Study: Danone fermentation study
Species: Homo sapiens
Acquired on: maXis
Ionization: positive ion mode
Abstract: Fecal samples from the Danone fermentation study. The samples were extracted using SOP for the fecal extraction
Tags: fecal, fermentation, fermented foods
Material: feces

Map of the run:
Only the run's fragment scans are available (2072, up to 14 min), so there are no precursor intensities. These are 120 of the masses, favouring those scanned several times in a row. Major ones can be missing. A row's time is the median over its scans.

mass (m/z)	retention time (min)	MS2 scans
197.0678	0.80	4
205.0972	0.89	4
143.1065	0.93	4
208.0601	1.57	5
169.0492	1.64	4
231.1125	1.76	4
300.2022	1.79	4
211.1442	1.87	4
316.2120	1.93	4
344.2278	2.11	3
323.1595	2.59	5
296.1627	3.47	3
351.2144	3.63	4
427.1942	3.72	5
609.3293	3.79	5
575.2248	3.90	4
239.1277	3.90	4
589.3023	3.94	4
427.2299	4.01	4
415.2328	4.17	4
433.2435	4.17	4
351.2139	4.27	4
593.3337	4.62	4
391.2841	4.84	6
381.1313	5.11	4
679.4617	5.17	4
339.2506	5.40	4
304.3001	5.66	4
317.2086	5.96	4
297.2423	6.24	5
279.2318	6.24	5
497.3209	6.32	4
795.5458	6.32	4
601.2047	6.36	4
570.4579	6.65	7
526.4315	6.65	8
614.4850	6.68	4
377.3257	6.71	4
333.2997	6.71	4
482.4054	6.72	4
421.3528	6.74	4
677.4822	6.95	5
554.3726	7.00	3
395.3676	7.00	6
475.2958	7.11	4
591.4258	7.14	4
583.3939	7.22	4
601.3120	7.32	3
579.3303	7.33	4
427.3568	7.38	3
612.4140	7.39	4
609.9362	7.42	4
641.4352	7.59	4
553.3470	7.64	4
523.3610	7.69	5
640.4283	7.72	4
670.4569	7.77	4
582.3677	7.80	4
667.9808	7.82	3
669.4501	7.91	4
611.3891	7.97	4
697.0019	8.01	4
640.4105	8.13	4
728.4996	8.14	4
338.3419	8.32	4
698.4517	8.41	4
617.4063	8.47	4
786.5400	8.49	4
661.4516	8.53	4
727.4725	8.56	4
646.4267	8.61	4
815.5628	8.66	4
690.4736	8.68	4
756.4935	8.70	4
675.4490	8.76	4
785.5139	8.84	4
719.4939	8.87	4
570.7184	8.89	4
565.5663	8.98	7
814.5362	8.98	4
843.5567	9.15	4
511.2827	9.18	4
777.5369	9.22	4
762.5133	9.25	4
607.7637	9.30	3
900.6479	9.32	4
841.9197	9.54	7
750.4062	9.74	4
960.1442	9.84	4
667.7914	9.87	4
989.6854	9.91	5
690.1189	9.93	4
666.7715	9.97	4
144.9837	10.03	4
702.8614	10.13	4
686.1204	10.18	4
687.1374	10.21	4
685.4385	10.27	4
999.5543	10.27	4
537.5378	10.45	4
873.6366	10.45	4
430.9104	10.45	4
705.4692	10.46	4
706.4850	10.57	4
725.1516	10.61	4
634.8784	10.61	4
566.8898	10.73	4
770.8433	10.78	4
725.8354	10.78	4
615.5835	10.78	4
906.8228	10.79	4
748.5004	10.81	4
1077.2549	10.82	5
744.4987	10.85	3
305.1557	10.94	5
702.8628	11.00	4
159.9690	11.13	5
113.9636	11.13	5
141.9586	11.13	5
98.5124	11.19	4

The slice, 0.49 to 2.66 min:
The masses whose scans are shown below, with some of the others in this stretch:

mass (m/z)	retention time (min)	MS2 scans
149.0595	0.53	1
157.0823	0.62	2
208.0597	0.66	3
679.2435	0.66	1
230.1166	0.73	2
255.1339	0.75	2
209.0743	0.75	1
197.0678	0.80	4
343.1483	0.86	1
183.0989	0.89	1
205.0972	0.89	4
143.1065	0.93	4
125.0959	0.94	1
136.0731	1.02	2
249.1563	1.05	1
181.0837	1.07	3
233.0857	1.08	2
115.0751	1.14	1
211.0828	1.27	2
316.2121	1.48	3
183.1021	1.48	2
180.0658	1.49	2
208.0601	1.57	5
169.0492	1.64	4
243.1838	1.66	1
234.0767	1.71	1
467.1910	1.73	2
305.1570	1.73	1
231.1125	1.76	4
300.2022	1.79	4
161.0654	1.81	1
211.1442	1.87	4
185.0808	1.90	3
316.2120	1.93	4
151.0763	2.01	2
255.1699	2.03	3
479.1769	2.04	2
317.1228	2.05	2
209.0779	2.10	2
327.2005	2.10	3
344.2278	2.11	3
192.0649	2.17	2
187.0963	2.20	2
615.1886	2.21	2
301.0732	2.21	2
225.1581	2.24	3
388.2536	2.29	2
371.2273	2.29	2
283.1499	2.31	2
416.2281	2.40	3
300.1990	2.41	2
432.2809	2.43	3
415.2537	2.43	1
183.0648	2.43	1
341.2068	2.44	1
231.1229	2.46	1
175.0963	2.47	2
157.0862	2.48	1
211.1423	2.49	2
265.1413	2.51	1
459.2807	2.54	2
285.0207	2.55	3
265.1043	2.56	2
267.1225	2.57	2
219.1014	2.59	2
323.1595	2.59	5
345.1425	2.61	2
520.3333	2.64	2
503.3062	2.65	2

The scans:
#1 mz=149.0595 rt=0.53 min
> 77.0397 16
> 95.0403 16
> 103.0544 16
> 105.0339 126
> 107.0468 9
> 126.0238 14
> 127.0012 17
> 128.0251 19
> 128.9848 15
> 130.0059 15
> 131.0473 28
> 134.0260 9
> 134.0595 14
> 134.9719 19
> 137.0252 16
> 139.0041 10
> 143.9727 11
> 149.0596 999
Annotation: Likely formula C9H8O2 ([M+H]+, ion C9H9O2+).

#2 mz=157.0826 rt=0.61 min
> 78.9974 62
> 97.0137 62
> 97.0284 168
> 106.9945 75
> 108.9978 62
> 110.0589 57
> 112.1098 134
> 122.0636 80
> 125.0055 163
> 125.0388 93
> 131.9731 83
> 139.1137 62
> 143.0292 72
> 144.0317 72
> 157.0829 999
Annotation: Tentative composition C6H14NaO3+. This spectrum alone may not be enough to confirm it.

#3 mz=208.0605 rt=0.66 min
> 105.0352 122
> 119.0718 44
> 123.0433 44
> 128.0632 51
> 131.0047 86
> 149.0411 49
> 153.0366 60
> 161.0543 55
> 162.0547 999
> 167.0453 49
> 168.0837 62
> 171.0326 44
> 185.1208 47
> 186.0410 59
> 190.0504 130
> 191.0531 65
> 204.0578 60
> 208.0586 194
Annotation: Likely formula C10H9NO4 ([M+H]+, ion C10H10NO4+).
Peaks: 123.0433 C7H7O2+; 162.0547 C9H8NO2+; 190.0504 C10H8NO3+; 208.0586 C10H10NO4+ (precursor)

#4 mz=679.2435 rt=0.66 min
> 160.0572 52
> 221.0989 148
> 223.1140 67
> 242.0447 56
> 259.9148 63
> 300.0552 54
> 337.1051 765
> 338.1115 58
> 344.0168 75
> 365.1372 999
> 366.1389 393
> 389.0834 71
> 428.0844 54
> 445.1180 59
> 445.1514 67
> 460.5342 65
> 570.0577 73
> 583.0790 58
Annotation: Tentative composition C35H35N8O5S+.
Chance of each structure for C35H34N8O5S [M+H]+: [C-]#[N+]C(=Cc1cc2c(s1)-c1ccc(N(C)CCOC(=O)NCc3ccc(COc4nc(N)nc5nc[nH]c45)cc3)cc1C2(C)C)C(=O)OC, p=0.31; COC(=O)C(C#N)=Cc1cc2c(s1)-c1ccc(N(C)CCOC(=O)NCc3ccc(COc4nc(N)nc5nc[nH]c45)cc3)cc1C2(C)C, p=0.12; none of these, p=0.57

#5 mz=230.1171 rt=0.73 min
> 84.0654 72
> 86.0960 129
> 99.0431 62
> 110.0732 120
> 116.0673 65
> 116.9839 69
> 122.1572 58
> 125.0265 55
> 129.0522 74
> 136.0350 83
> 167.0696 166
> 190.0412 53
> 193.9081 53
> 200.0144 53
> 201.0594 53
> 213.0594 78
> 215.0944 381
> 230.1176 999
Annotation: Tentative composition C14H16NO2+.

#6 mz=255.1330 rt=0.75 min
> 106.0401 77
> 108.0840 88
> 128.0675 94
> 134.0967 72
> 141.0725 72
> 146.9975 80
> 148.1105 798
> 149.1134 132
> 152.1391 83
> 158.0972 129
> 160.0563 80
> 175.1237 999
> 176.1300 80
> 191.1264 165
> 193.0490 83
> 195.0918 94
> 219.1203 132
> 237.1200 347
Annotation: [M+H]+ of C12H18N2O4, probably pyrraline, NC(CCCCn1c(C=O)ccc1CO)C(=O)O.
Peaks: 134.0967 C9H12N+; 158.0972 C11H12N+; 175.1237 C11H15N2+
Chance of each structure for C12H18N2O4 [M+H]+: pyrraline, NC(CCCCn1c(C=O)ccc1CO)C(=O)O, p=0.79; none of these, p=0.21

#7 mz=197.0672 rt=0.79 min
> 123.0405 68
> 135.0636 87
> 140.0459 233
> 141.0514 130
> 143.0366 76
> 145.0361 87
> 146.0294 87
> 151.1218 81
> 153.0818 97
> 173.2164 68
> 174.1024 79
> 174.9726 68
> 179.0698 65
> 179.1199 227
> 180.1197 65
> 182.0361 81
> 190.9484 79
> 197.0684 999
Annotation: Composition C7H9N4O3+; not identified further. A better scan would help confirm this.

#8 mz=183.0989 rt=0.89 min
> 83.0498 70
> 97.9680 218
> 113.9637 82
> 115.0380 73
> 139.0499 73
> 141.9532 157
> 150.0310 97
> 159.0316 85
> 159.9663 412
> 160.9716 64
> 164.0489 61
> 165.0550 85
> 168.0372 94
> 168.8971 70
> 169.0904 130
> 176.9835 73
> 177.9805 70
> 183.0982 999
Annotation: Likely inorganic or metal-containing ion. A better scan would help confirm this.

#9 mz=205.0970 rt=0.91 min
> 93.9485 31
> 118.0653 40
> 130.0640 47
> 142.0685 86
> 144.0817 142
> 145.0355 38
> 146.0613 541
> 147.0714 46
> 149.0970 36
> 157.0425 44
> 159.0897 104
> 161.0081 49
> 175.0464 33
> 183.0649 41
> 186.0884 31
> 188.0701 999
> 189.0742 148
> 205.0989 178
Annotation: [M+H]+ of C11H12N2O2, probably Tryptophan, NC(Cc1c[nH]c2ccccc12)C(=O)O. A better scan would help confirm this.
Peaks: 144.0817 C10H10N+; 188.0701 C11H10NO2+; 205.0989 C11H13N2O2+ (precursor)
Chance of each structure for C11H12N2O2 [M+H]+: Tryptophan, NC(Cc1c[nH]c2ccccc12)C(=O)O, p=0.87; none of these, p=0.13

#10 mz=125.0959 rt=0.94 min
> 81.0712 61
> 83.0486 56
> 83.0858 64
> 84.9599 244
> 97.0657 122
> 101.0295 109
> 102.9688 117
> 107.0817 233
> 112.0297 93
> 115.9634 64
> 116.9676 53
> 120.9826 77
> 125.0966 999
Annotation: Composition C8H13O+; not identified further. A better scan would help confirm this.

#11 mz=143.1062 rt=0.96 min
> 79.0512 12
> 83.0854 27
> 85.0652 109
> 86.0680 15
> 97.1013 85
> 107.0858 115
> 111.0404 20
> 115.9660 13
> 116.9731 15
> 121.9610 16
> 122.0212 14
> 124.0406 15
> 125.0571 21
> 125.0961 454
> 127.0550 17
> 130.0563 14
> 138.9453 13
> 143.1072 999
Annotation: Likely formula C8H14O2 ([M+H]+, ion C8H15O2+). A better scan would help confirm this.
Peaks: 83.0854 C6H11+; 85.0652 C5H9O+; 97.1013 C7H13+; 107.0858 C8H11+; 125.0961 C8H13O+; 143.1072 C8H15O2+ (precursor)

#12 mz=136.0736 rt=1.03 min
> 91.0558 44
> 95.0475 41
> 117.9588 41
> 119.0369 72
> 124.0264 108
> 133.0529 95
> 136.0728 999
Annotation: Tentative composition C6H11NNaO+. A better scan would help confirm this.

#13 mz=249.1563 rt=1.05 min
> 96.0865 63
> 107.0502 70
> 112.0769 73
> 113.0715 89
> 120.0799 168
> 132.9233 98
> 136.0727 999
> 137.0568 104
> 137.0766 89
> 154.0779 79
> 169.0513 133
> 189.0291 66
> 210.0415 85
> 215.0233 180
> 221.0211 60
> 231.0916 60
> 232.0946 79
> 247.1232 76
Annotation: Tentative composition C12H22N2NaO2+. This ion alone may not settle the call.
Peaks: 107.0502 C7H7O+; 113.0715 C5H9N2O+; 136.0727 C6H11NNaO+; 137.0568 C6H10NaO2+

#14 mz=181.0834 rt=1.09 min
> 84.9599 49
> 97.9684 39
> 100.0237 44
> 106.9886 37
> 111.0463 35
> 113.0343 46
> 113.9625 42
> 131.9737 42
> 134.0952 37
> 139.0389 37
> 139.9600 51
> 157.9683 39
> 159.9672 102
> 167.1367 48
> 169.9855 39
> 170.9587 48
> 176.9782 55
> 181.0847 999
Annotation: Likely inorganic or metal-containing ion. A better scan would help confirm this.

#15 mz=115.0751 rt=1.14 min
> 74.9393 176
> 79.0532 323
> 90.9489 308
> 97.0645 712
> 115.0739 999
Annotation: Likely formula C6H10O2 ([M+H]+, ion C6H11O2+).

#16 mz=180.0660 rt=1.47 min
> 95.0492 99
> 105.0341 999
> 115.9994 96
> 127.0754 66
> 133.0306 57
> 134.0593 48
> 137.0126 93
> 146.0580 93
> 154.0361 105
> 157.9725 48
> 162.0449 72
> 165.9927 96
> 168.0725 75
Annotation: Composition C9H10NO3+; not identified further.
Peaks: 95.0492 C6H7O+; 105.0341 C7H5O+; 134.0593 C8H8NO+

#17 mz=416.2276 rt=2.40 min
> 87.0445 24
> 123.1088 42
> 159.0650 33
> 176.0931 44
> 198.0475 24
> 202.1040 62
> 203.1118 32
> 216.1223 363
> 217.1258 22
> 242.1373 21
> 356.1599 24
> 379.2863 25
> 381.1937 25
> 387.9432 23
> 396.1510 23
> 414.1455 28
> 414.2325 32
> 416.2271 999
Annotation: Likely formula C20H33NO8 ([M+H]+, ion C20H34NO8+). A better scan would help confirm this.
Peaks: 87.0445 C4H7O2+; 159.0650 C7H11O4+; 216.1223 C10H18NO4+; 416.2271 C20H34NO8+ (precursor)
Chance of each structure for C20H33NO8 [M+H]+: COC(=O)CCC(=O)OCCN1C(C)(C)CC(OC(=O)CCC(=O)O)CC1(C)C (in silico), p=0.10; none of these, p=0.90

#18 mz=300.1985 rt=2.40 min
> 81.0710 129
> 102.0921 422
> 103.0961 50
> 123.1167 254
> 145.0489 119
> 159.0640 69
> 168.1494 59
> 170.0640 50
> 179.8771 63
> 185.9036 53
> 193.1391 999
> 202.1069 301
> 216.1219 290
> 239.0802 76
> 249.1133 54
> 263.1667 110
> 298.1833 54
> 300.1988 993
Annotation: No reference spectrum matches. No formula scored well. Small ions: 123.1167 C9H15+, 102.0921 C5H12NO+.

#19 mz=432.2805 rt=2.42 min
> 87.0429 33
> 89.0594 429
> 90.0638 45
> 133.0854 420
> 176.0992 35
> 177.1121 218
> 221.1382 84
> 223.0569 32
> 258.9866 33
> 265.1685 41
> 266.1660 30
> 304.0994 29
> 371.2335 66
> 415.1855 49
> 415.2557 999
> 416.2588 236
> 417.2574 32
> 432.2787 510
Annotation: [M+NH4]+ of C18H38O10, probably Nonaethylene glycol, OCCOCCOCCOCCOCCOCCOCCOCCOCCO.
Peaks: 89.0594 C4H9O2+; 133.0854 C6H13O3+; 177.1121 C8H17O4+; 221.1382 C10H21O5+; 415.2557 C18H39O10+; 432.2787 C18H42NO10+ (precursor)
Chance of each structure for C18H38O10 [M+NH4]+: Nonaethylene glycol, OCCOCCOCCOCCOCCOCCOCCOCCOCCO, p=0.85; none of these, p=0.15

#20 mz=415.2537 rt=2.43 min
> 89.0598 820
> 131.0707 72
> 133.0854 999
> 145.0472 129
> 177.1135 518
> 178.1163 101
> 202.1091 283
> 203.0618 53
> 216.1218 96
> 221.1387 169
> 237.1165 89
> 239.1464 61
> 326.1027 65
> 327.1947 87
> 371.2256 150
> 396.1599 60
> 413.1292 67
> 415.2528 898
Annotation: Elutes with scan 19, and the two masses fit one molecule, C18H38O10, as [M+NH4]+ there and [M+H]+ here. [M+H]+ of C18H38O10, probably Nonaethylene glycol, OCCOCCOCCOCCOCCOCCOCCOCCOCCO. A better scan would help confirm this.
Peaks: 89.0598 C4H9O2+; 131.0707 C6H11O3+; 133.0854 C6H13O3+; 221.1387 C10H21O5+; 415.2528 C18H39O10+ (precursor)
Chance of each structure for C18H38O10 [M+H]+: Nonaethylene glycol, OCCOCCOCCOCCOCCOCCOCCOCCOCCO, p=0.76; OCCOCCOCCOCC(COCCO)COCCOCCOCCO, p=0.05; OCCOCCOCCOCCOCCOCC(O)CCC(CO)(CO)CO, p=0.04; none of these, p=0.15

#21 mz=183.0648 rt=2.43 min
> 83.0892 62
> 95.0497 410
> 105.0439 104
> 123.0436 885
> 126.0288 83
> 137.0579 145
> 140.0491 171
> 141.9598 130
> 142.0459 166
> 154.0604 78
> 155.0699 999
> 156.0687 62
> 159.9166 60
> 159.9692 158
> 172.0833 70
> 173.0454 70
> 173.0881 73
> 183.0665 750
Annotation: [M+H]+ of C9H10O4, probably Syringaldehyde, COc1cc(C=O)cc(OC)c1O.
Peaks: 95.0497 C6H7O+; 123.0436 C7H7O2+; 155.0699 C8H11O3+; 183.0665 C9H11O4+ (precursor)
Chance of each structure for C9H10O4 [M+H]+: Syringaldehyde, COc1cc(C=O)cc(OC)c1O, p=0.80; none of these, p=0.20

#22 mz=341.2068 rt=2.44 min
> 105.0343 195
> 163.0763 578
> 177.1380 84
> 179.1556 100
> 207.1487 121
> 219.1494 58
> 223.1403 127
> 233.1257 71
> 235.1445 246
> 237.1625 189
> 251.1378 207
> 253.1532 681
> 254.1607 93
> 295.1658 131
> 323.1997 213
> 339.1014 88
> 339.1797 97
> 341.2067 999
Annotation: Tentative composition C17H29N2O5+.

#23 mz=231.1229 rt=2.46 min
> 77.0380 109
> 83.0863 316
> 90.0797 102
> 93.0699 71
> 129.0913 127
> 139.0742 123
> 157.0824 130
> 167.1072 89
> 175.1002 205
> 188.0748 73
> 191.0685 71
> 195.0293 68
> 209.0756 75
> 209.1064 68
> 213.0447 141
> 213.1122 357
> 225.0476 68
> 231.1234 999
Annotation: Composition C11H19O5+; not identified further.

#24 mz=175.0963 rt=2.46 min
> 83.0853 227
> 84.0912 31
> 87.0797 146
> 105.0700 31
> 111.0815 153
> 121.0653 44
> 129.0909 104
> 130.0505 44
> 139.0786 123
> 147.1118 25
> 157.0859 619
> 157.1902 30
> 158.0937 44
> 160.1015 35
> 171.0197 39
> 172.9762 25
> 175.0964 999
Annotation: [M+H]+ of C8H14O4, probably Suberic acid, O=C(O)CCCCCCC(=O)O.
Peaks: 83.0853 C6H11+; 87.0797 C5H11O+; 111.0815 C7H11O+; 121.0653 C8H9O+; 129.0909 C7H13O2+; 157.0859 C8H13O3+; 175.0964 C8H15O4+ (precursor)
Chance of each structure for C8H14O4 [M+H]+: Suberic acid, O=C(O)CCCCCCC(=O)O, p=0.76; none of these, p=0.24

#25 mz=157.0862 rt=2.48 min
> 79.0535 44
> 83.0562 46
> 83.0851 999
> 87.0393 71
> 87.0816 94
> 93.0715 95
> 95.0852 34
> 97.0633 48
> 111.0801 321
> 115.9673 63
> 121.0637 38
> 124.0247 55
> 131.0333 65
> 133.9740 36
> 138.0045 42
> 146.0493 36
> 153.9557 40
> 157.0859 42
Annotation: Comes out with scan 24, and the two masses fit one molecule, C8H14O4, as [M+H]+ there and [M+H-H2O]+ here. That would make the ion C8H13O3+.
Peaks: 79.0535 C6H7+; 83.0851 C6H11+; 111.0801 C7H11O+; 157.0859 C8H13O3+ (precursor)
Chance of each structure: 3,3,5-trimethyloxane-2,6-dione, CC1CC(C)(C)C(=O)OC1=O as [M+H]+, p=0.17; 3-methyl-4-propan-2-yloxolane-2,5-dione, CC(C)C1C(=O)OC(=O)C1C as [M+H]+, p=0.04; Suberic acid, O=C(O)CCCCCCC(=O)O as [M+H-H2O]+, p=0.04; none of these, p=0.75

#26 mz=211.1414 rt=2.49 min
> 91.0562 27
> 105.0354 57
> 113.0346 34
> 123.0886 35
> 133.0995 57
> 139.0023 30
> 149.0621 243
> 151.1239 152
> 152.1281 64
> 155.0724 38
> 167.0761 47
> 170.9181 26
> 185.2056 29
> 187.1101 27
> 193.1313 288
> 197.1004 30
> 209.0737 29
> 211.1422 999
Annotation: Tentative composition C9H20N2NaO2+.
Peaks: 123.0886 C5H12N2Na+; 151.1239 C9H15N2+; 193.1313 C9H18N2NaO+; 211.1422 C9H20N2NaO2+ (precursor)

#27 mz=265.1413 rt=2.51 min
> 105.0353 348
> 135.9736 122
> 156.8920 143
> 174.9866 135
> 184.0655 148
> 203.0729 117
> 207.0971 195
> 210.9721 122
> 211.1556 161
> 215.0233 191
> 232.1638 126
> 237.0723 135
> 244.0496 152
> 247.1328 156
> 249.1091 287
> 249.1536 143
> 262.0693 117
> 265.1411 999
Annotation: Tentative composition C13H22NaO4+. A better scan would help confirm this. Some main peaks are unassigned, so the spectrum may be mixed.

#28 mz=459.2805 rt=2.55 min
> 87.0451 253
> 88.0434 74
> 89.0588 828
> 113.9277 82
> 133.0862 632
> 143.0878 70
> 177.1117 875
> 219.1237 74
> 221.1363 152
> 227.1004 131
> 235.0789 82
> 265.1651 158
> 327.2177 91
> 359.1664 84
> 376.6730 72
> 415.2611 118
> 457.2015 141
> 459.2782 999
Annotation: [M+H]+ of C20H42O11, probably decaethylene glycol, OCCOCCOCCOCCOCCOCCOCCOCCOCCOCCO.
Peaks: 87.0451 C4H7O2+; 133.0862 C6H13O3+; 177.1117 C8H17O4+; 219.1237 C10H19O5+; 265.1651 C12H25O6+; 327.2177 C18H31O5+; 459.2782 C20H43O11+ (precursor)
Chance of each structure for C20H42O11 [M+H]+: decaethylene glycol, OCCOCCOCCOCCOCCOCCOCCOCCOCCOCCO, p=0.82; none of these, p=0.18

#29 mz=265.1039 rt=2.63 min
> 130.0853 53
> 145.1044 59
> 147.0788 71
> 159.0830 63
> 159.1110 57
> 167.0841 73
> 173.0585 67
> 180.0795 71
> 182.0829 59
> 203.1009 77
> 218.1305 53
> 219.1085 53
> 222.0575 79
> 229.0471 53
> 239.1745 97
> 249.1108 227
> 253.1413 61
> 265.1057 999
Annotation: Tentative composition C12H18NaO5+. A better scan would help confirm this.

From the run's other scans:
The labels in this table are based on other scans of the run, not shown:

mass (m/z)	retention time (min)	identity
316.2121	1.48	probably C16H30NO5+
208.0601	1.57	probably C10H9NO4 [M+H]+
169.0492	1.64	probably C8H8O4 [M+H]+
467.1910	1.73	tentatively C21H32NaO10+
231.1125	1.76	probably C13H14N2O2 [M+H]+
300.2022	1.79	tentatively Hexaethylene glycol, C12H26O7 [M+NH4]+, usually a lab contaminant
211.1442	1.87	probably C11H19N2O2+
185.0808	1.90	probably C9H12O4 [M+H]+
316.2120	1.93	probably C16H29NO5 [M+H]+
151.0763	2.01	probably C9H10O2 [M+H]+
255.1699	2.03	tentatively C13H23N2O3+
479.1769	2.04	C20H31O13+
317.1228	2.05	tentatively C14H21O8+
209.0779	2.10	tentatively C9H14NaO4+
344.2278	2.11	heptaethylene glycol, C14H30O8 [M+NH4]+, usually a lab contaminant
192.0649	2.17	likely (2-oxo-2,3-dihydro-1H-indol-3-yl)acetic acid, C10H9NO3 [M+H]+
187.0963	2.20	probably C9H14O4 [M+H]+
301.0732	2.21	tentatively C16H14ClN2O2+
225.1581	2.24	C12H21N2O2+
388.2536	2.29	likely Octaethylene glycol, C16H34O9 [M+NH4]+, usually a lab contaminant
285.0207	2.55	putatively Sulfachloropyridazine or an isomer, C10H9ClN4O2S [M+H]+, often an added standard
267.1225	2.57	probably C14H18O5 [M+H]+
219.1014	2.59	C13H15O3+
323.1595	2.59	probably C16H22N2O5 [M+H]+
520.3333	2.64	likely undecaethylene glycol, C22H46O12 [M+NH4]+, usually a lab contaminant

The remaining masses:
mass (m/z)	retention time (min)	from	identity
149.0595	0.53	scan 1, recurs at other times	probably C9H8O2 [M+H]+ (perhaps background, or a peak's tail)
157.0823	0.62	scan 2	tentatively C6H14NaO3+
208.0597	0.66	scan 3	probably C10H9NO4 [M+H]+
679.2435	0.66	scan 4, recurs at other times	tentatively C35H35N8O5S+ (perhaps background, or a peak's tail)
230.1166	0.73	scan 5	tentatively C14H16NO2+
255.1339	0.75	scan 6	likely pyrraline, C12H18N2O4 [M+H]+
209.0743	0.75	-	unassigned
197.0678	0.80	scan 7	probably C7H9N4O3+
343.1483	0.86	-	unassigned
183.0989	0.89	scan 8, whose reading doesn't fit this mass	unassigned
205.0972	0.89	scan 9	likely Tryptophan, C11H12N2O2 [M+H]+
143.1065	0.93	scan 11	probably C8H14O2 [M+H]+
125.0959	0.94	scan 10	probably C8H13O+
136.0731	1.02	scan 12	tentatively C6H11NNaO+
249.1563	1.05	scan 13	tentatively C12H22N2NaO2+
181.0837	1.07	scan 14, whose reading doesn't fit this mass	unassigned
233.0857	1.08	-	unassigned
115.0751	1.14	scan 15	probably C6H10O2 [M+H]+
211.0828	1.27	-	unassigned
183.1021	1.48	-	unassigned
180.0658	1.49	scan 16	C9H10NO3+
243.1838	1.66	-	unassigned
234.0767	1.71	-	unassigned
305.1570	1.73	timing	probably [M+Na]+ of the molecule that gives 300.2022 (tentatively Hexaethylene glycol), usually a lab contaminant
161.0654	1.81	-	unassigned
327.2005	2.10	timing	probably [M+H]+ of the molecule that gives 344.2278 (heptaethylene glycol), usually a lab contaminant
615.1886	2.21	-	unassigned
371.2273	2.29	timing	probably [M+H]+ of the molecule that gives 388.2536 (likely Octaethylene glycol), usually a lab contaminant
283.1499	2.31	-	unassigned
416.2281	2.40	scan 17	probably C20H33NO8 [M+H]+
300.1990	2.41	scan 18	unassigned
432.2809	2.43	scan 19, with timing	probably [M+NH4]+ of the molecule that gives 415.2537 (likely Nonaethylene glycol), usually a lab contaminant
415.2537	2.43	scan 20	likely Nonaethylene glycol, C18H38O10 [M+H]+, usually a lab contaminant
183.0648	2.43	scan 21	likely Syringaldehyde, C9H10O4 [M+H]+
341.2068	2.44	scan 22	tentatively C17H29N2O5+
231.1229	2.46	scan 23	probably C11H19O5+
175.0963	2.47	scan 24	likely Suberic acid, C8H14O4 [M+H]+
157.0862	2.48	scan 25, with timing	probably [M+H-H2O]+ of the molecule that gives 175.0963 (likely Suberic acid)
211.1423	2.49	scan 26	tentatively C9H20N2NaO2+
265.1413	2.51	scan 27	tentatively C13H22NaO4+ (the spectrum may be mixed)
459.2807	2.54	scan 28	likely decaethylene glycol, C20H42O11 [M+H]+, usually a lab contaminant
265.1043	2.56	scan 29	tentatively C12H18NaO5+
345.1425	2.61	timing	probably [M+Na]+ of the molecule that gives 323.1595 (C16H22N2O5)
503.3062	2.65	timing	probably [M+H]+ of the molecule that gives 520.3333 (likely undecaethylene glycol), usually a lab contaminant

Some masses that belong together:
- At 1.79 min, 2 masses probably come from one molecule, tentatively Hexaethylene glycol (C12H26O7), usually a lab contaminant: 300.2022 [M+NH4]+ and 305.1570 [M+Na]+.
- At 2.11 min, 2 masses probably come from one molecule, heptaethylene glycol (C14H30O8), usually a lab contaminant: 344.2278 [M+NH4]+ and 327.2005 [M+H]+.
- At 2.29 min, 2 masses probably come from one molecule, likely Octaethylene glycol (C16H34O9), usually a lab contaminant: 388.2536 [M+NH4]+ and 371.2273 [M+H]+.
- At 2.43 min, 2 masses probably come from one molecule, likely Nonaethylene glycol (C18H38O10), usually a lab contaminant: 415.2537 [M+H]+ and 432.2809 [M+NH4]+.
- At 2.47 min, 2 masses probably come from one molecule, likely Suberic acid (C8H14O4): 175.0963 [M+H]+ and 157.0862 [M+H-H2O]+.
- At 2.59 min, 2 masses probably come from one molecule, C16H22N2O5: 323.1595 [M+H]+ and 345.1425 [M+Na]+.
- At 2.64 min, 2 masses probably come from one molecule, likely undecaethylene glycol (C22H46O12), usually a lab contaminant: 520.3333 [M+NH4]+ and 503.3062 [M+H]+.